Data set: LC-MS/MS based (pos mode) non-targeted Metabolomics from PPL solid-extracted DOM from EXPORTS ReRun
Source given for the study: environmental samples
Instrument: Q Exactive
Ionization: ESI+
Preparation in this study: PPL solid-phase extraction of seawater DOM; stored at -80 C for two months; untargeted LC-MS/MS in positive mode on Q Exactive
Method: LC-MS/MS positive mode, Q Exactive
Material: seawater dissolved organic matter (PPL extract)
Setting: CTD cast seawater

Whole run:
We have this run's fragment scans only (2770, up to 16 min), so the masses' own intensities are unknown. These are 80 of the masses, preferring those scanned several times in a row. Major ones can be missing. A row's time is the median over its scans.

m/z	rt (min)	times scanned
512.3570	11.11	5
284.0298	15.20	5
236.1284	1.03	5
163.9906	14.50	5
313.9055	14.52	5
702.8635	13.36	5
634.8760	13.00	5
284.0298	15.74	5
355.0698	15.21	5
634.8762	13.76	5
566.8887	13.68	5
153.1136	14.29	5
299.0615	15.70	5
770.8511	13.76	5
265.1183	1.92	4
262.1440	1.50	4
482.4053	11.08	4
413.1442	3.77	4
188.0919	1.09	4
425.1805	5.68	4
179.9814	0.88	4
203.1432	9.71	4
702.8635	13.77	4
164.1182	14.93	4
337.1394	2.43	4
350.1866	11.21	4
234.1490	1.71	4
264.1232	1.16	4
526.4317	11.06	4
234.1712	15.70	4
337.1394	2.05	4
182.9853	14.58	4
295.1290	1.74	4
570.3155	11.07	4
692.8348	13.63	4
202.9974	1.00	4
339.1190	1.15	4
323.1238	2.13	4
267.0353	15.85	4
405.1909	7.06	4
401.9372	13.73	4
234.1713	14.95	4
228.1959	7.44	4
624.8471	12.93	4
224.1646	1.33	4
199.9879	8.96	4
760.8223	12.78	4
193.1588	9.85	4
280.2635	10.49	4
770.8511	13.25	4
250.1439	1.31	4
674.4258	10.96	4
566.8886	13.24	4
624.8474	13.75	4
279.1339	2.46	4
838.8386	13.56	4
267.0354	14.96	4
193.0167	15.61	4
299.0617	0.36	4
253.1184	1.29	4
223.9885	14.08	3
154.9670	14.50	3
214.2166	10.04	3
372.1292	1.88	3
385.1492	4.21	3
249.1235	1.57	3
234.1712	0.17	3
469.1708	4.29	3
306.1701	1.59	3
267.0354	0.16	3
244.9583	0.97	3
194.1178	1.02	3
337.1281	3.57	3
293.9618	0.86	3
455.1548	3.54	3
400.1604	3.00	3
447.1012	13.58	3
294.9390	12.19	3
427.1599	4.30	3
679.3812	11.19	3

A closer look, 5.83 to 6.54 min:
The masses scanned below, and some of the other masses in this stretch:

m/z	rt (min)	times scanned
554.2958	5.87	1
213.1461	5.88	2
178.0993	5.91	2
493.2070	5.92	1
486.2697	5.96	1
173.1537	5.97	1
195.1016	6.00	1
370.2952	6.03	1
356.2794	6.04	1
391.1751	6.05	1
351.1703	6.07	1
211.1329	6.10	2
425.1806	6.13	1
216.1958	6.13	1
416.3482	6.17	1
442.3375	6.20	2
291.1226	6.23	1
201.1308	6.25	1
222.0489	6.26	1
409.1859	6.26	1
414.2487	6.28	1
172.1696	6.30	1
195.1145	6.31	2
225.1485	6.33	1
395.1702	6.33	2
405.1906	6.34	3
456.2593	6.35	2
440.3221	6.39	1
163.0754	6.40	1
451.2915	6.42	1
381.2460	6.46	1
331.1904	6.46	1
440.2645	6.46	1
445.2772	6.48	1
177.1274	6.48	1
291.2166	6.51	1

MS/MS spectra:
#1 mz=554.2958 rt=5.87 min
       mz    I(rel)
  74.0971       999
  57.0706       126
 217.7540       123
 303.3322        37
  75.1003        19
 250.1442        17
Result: Low-mass fragments fit 74.0971 C4H12N+. Formula candidates: C28H44NO10+ 0.37.

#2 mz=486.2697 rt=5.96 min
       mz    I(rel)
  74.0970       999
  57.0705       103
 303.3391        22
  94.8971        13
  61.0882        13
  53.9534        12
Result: Low-mass fragments fit 74.0970 C4H12N+, 57.0705 C4H9+. Formula candidates: C24H40NO9+ 0.70.

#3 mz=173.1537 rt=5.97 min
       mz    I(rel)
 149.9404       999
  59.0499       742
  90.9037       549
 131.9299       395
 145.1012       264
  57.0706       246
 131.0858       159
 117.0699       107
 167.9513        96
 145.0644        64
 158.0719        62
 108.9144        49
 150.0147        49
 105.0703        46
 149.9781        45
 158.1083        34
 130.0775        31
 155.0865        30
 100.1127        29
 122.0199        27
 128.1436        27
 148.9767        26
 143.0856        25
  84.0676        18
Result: The ion is C10H21O2+. This ion alone may not settle the call. Much of the strong signal is not assigned to this ion.

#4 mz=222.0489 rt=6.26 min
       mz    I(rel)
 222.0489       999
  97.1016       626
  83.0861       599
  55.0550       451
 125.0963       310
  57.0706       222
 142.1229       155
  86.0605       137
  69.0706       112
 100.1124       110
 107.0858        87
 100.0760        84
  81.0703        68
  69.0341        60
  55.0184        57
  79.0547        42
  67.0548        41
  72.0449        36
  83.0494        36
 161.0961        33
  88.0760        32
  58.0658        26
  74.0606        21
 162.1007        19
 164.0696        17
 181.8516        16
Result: Best ion formula, uncertain: C8H17BrNO+.
Assigned peaks: m/z 55.0184 C3H3O+; m/z 55.0550 C4H7+; m/z 57.0706 C4H9+; m/z 58.0658 C3H8N+; m/z 67.0548 C5H7+; m/z 69.0341 C4H5O+; m/z 69.0706 C5H9+; m/z 72.0449 C3H6NO+; m/z 79.0547 C6H7+; m/z 81.0703 C6H9+; m/z 83.0494 C5H7O+; m/z 83.0861 C6H11+; m/z 86.0605 C4H8NO+; m/z 88.0760 C4H10NO+; m/z 97.1016 C7H13+; m/z 100.0760 C5H10NO+; m/z 100.1124 C6H14N+; m/z 107.0858 C8H11+; m/z 142.1229 C8H16NO+ (HBr lost); m/z 222.0489 C8H17BrNO+ precursor
Possible structures for C8H16BrNO [M+H]+ (probability): CCCCCC(Br)CC(N)=O (in silico), p=0.06; 8-bromooctanamide, NC(=O)CCCCCCCBr, p=0.04; something else, p=0.90

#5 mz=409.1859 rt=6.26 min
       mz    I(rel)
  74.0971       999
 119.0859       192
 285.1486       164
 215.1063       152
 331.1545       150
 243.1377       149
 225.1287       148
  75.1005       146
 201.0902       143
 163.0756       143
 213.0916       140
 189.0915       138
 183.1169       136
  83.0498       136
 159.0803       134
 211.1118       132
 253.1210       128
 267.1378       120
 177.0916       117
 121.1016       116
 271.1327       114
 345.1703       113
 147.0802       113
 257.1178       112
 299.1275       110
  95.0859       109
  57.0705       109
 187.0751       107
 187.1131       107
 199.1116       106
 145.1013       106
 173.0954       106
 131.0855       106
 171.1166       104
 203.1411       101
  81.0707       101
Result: Best ion formula, uncertain: C21H29O8+.
Assigned peaks: m/z 57.0705 C4H9+; m/z 81.0707 C6H9+; m/z 83.0498 C5H7O+; m/z 95.0859 C7H11+; m/z 119.0859 C9H11+; m/z 121.1016 C9H13+; m/z 131.0855 C10H11+; m/z 145.1013 C11H13+; m/z 147.0802 C10H11O+; m/z 159.0803 C11H11O+; m/z 163.0756 C10H11O2+; m/z 171.1166 C13H15+; m/z 177.0916 C11H13O2+; m/z 183.1169 C14H15+; m/z 187.0751 C12H11O2+; m/z 187.1131 C13H15O+; m/z 189.0915 C12H13O2+; m/z 199.1116 C14H15O+; m/z 211.1118 C15H15O+; m/z 213.0916 C14H13O2+; m/z 225.1287 C16H17O+; m/z 257.1178 C16H17O3+; m/z 285.1486 C18H21O3+; m/z 331.1545 C19H23O5+ (C2H6O3 lost); m/z 345.1703 C20H25O5+ (CH2O2 + H2O lost)

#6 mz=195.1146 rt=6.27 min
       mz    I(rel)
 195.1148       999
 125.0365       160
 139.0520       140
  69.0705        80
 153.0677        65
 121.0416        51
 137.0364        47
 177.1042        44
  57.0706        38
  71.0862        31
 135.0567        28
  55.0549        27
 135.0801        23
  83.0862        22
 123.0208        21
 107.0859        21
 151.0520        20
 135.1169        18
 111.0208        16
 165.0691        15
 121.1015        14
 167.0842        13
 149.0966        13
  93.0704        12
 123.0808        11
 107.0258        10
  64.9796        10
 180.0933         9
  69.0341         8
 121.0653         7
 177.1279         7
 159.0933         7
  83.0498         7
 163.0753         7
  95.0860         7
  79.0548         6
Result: Tentatively Octylphosphonic acid, CCCCCCCCP(=O)(O)O or a related isomer (C8H19O3P, [M+H]+).
Assigned peaks: m/z 55.0549 C4H7+; m/z 57.0706 C4H9+; m/z 69.0705 C5H9+; m/z 71.0862 C5H11+; m/z 83.0862 C6H11+; m/z 93.0704 C7H9+; m/z 95.0860 C7H11+; m/z 107.0859 C8H11+; m/z 111.0208 C2H8O3P+ (C6H12 lost); m/z 123.0208 C3H8O3P+ (C5H12 lost); m/z 125.0365 C3H10O3P+ (C5H10 lost); m/z 137.0364 C4H10O3P+ (C4H10 lost); m/z 139.0520 C4H12O3P+ (C4H8 lost); m/z 151.0520 C5H12O3P+ (C3H8 lost); m/z 153.0677 C5H14O3P+ (C3H6 lost); m/z 167.0842 C6H16O3P+ (C2H4 lost); m/z 195.1148 C8H20O3P+ precursor
Possible structures for C8H19O3P [M+H]+ (probability): Octylphosphonic acid, CCCCCCCCP(=O)(O)O, p=0.28; something else, p=0.72

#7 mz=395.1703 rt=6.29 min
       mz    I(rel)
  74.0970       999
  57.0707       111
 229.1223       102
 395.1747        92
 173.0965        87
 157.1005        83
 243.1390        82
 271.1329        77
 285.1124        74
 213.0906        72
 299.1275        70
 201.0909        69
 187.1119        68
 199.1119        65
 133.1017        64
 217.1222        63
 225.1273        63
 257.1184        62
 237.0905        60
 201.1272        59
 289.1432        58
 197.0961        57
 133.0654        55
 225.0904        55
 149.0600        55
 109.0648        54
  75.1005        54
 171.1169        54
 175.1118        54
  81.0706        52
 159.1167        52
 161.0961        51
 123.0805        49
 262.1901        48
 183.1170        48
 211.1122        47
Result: Best ion formula, uncertain: C20H27O8+. Much of the strong signal is not assigned to this ion.

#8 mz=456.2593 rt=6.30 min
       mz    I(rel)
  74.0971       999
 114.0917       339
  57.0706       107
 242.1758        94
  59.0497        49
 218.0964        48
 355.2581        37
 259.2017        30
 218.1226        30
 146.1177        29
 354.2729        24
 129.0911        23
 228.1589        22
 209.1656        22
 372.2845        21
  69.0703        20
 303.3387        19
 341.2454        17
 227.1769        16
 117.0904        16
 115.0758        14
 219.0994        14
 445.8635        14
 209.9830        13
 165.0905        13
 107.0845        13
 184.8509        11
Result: Low-mass fragments fit 114.0917 C6H12NO+, 74.0971 C4H12N+.

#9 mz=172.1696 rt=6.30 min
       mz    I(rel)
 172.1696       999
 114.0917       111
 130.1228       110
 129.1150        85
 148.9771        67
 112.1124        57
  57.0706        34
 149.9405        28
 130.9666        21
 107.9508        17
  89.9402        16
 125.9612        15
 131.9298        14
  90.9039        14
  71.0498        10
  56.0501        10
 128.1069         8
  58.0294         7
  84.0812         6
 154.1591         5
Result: Tentatively WS-23, CNC(=O)C(C)(C(C)C)C(C)C (C10H21NO, [M+H]+).
Assigned peaks: m/z 56.0501 C3H6N+; m/z 57.0706 C4H9+; m/z 58.0294 C2H4NO+; m/z 71.0498 C4H7O+; m/z 84.0812 C5H10N+ (C5H12O lost); m/z 112.1124 C7H14N+ (C3H8O lost); m/z 114.0917 C6H12NO+ (C4H10 lost); m/z 128.1069 C7H14NO+ (C3H8 lost); m/z 130.1228 C7H16NO+ (C3H6 lost); m/z 154.1591 C10H20N+ (H2O lost); m/z 172.1696 C10H22NO+ precursor
Possible structures for C10H21NO [M+H]+ (probability): WS-23, CNC(=O)C(C)(C(C)C)C(C)C, p=0.55; something else, p=0.45

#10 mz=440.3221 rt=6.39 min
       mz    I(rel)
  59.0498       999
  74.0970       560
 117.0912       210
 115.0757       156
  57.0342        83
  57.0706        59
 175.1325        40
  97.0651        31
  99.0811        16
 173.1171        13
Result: Best ion formula, uncertain: C21H46NO8+.
Assigned peaks: m/z 57.0342 C3H5O+; m/z 57.0706 C4H9+; m/z 59.0498 C3H7O+; m/z 115.0757 C6H11O2+; m/z 117.0912 C6H13O2+

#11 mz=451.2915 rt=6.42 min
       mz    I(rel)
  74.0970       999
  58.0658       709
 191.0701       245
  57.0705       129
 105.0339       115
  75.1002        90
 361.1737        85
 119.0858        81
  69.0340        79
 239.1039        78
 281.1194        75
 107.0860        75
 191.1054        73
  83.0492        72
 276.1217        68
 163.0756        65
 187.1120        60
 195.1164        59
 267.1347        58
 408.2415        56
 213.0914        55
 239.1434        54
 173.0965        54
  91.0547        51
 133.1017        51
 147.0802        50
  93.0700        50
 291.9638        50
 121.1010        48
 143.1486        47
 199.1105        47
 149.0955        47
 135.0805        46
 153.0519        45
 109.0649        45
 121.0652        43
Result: Low-mass fragments fit 133.1017 C10H13+, 119.0858 C9H11+, 107.0860 C8H11+, 91.0547 C7H7+, 83.0492 C5H7O+, 74.0970 C4H12N+, 69.0340 C4H5O+.

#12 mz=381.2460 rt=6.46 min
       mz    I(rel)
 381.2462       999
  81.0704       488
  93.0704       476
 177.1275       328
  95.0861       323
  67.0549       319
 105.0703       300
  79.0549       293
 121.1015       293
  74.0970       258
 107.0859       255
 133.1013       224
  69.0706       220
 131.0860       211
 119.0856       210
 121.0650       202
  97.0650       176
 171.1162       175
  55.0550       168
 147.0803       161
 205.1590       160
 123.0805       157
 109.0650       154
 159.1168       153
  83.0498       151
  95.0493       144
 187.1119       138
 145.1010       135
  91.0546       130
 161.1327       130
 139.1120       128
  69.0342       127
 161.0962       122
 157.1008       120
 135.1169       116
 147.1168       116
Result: Low-mass fragments fit 161.1327 C12H17+, 161.0962 C11H13O+, 139.1120 C9H15O+, 135.1169 C10H15+, 133.1013 C10H13+, 131.0860 C10H11+, 123.0805 C8H11O+, 121.1015 C9H13+, 121.0650 C8H9O+, 119.0856 C9H11+, 109.0650 C7H9O+, 107.0859 C8H11+, 105.0703 C8H9+, 97.0650 C6H9O+, 95.0861 C7H11+, 95.0493 C6H7O+, 93.0704 C7H9+, 91.0546 C7H7+, 83.0498 C5H7O+, 81.0704 C6H9+, 79.0549 C6H7+, 74.0970 C4H12N+, 69.0342 C4H5O+, 67.0549 C5H7+. Commonly read as 91.0546 (benzyl or tropylium), though other structures fit.

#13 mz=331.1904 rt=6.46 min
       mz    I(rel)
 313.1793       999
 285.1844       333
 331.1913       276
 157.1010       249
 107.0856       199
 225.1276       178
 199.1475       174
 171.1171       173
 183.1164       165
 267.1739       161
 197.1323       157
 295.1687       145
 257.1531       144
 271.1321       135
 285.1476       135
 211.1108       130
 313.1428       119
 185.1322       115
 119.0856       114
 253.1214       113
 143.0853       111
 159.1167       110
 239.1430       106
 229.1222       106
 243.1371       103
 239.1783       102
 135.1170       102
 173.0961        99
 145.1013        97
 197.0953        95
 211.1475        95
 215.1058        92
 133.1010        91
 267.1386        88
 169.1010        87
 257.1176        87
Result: The ion is C20H27O4+. This scan alone may not settle the call.

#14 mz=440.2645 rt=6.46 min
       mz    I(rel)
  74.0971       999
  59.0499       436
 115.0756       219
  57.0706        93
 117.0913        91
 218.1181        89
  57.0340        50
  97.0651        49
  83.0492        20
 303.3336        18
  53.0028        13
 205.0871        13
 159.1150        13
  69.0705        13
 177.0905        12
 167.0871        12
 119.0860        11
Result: Best ion formula, uncertain: C23H38NO7+. This ion alone may not settle the call.
Assigned peaks: m/z 57.0340 C3H5O+; m/z 57.0706 C4H9+; m/z 59.0499 C3H7O+; m/z 74.0971 C4H12N+; m/z 97.0651 C6H9O+; m/z 115.0756 C6H11O2+; m/z 117.0913 C6H13O2+; m/z 218.1181 C13H16NO2+

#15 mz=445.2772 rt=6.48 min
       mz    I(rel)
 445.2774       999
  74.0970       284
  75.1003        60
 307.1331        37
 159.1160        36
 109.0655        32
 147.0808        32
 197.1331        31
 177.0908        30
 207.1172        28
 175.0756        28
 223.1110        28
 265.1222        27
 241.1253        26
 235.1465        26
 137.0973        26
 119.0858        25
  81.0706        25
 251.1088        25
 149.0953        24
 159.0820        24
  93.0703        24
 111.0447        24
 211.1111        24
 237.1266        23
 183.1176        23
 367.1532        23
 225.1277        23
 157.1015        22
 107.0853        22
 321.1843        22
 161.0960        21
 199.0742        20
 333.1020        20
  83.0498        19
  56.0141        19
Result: Low-mass fragments fit 157.1015 C12H13+, 119.0858 C9H11+, 111.0447 C6H7O2+, 109.0655 C7H9O+, 93.0703 C7H9+, 83.0498 C5H7O+, 81.0706 C6H9+, 74.0970 C4H12N+.

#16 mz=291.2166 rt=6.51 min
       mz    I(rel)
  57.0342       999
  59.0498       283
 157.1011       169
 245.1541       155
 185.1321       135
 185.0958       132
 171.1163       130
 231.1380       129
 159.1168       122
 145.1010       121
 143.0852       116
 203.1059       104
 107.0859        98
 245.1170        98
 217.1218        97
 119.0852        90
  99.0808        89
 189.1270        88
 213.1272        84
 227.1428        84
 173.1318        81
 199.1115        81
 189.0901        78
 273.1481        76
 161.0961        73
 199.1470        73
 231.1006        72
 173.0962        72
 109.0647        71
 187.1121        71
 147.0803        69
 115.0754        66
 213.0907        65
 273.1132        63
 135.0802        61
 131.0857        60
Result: Best ion formula, uncertain: C15H31O5+. The call may need more than this one scan.
Assigned peaks: m/z 57.0342 C3H5O+; m/z 59.0498 C3H7O+; m/z 99.0808 C6H11O+; m/z 107.0859 C8H11+; m/z 109.0647 C7H9O+; m/z 115.0754 C6H11O2+; m/z 119.0852 C9H11+; m/z 131.0857 C10H11+; m/z 135.0802 C9H11O+; m/z 143.0852 C11H11+; m/z 145.1010 C11H13+; m/z 147.0803 C10H11O+; m/z 157.1011 C12H13+; m/z 159.1168 C12H15+
Possible structures for C15H30O5 [M+H]+ (probability): C=CCOCC(C)OCC(C)OCC(C)OCC(C)O, p=0.15; 2-[2-[2-(2-prop-2-enoxypropoxy)propoxy]propoxy]propan-1-ol, C=CCOC(C)COC(C)COC(C)COC(C)CO, p=0.05; something else, p=0.80

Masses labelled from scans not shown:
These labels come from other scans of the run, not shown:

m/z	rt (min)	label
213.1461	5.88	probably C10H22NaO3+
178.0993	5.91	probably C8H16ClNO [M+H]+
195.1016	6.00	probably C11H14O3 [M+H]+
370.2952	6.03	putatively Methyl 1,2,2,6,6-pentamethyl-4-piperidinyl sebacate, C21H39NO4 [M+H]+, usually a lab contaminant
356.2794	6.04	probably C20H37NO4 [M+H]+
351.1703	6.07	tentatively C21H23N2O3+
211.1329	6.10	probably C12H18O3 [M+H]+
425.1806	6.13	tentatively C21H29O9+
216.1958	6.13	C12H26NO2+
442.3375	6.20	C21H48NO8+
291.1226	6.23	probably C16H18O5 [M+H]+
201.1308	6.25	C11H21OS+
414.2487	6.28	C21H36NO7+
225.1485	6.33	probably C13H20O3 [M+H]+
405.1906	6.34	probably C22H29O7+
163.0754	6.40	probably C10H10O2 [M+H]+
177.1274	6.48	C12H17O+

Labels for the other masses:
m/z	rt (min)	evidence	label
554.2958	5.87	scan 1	unlabelled
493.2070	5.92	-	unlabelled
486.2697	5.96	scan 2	unlabelled
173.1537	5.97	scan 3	probably C10H21O2+ (the spectrum may be mixed)
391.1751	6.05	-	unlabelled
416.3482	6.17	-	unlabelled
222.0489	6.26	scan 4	tentatively C8H17BrNO+
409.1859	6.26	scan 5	tentatively C21H29O8+
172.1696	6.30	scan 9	tentatively WS-23, C10H21NO [M+H]+, usually a lab contaminant
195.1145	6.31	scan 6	tentatively Octylphosphonic acid or an isomer, C8H19O3P [M+H]+, usually a lab contaminant
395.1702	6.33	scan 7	tentatively C20H27O8+ (the spectrum may be mixed)
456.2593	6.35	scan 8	unlabelled
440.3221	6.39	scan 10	tentatively C21H46NO8+
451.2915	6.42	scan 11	unlabelled
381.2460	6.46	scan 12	unlabelled
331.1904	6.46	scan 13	probably C20H27O4+
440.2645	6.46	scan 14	tentatively C23H38NO7+
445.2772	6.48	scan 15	unlabelled
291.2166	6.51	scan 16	tentatively C15H31O5+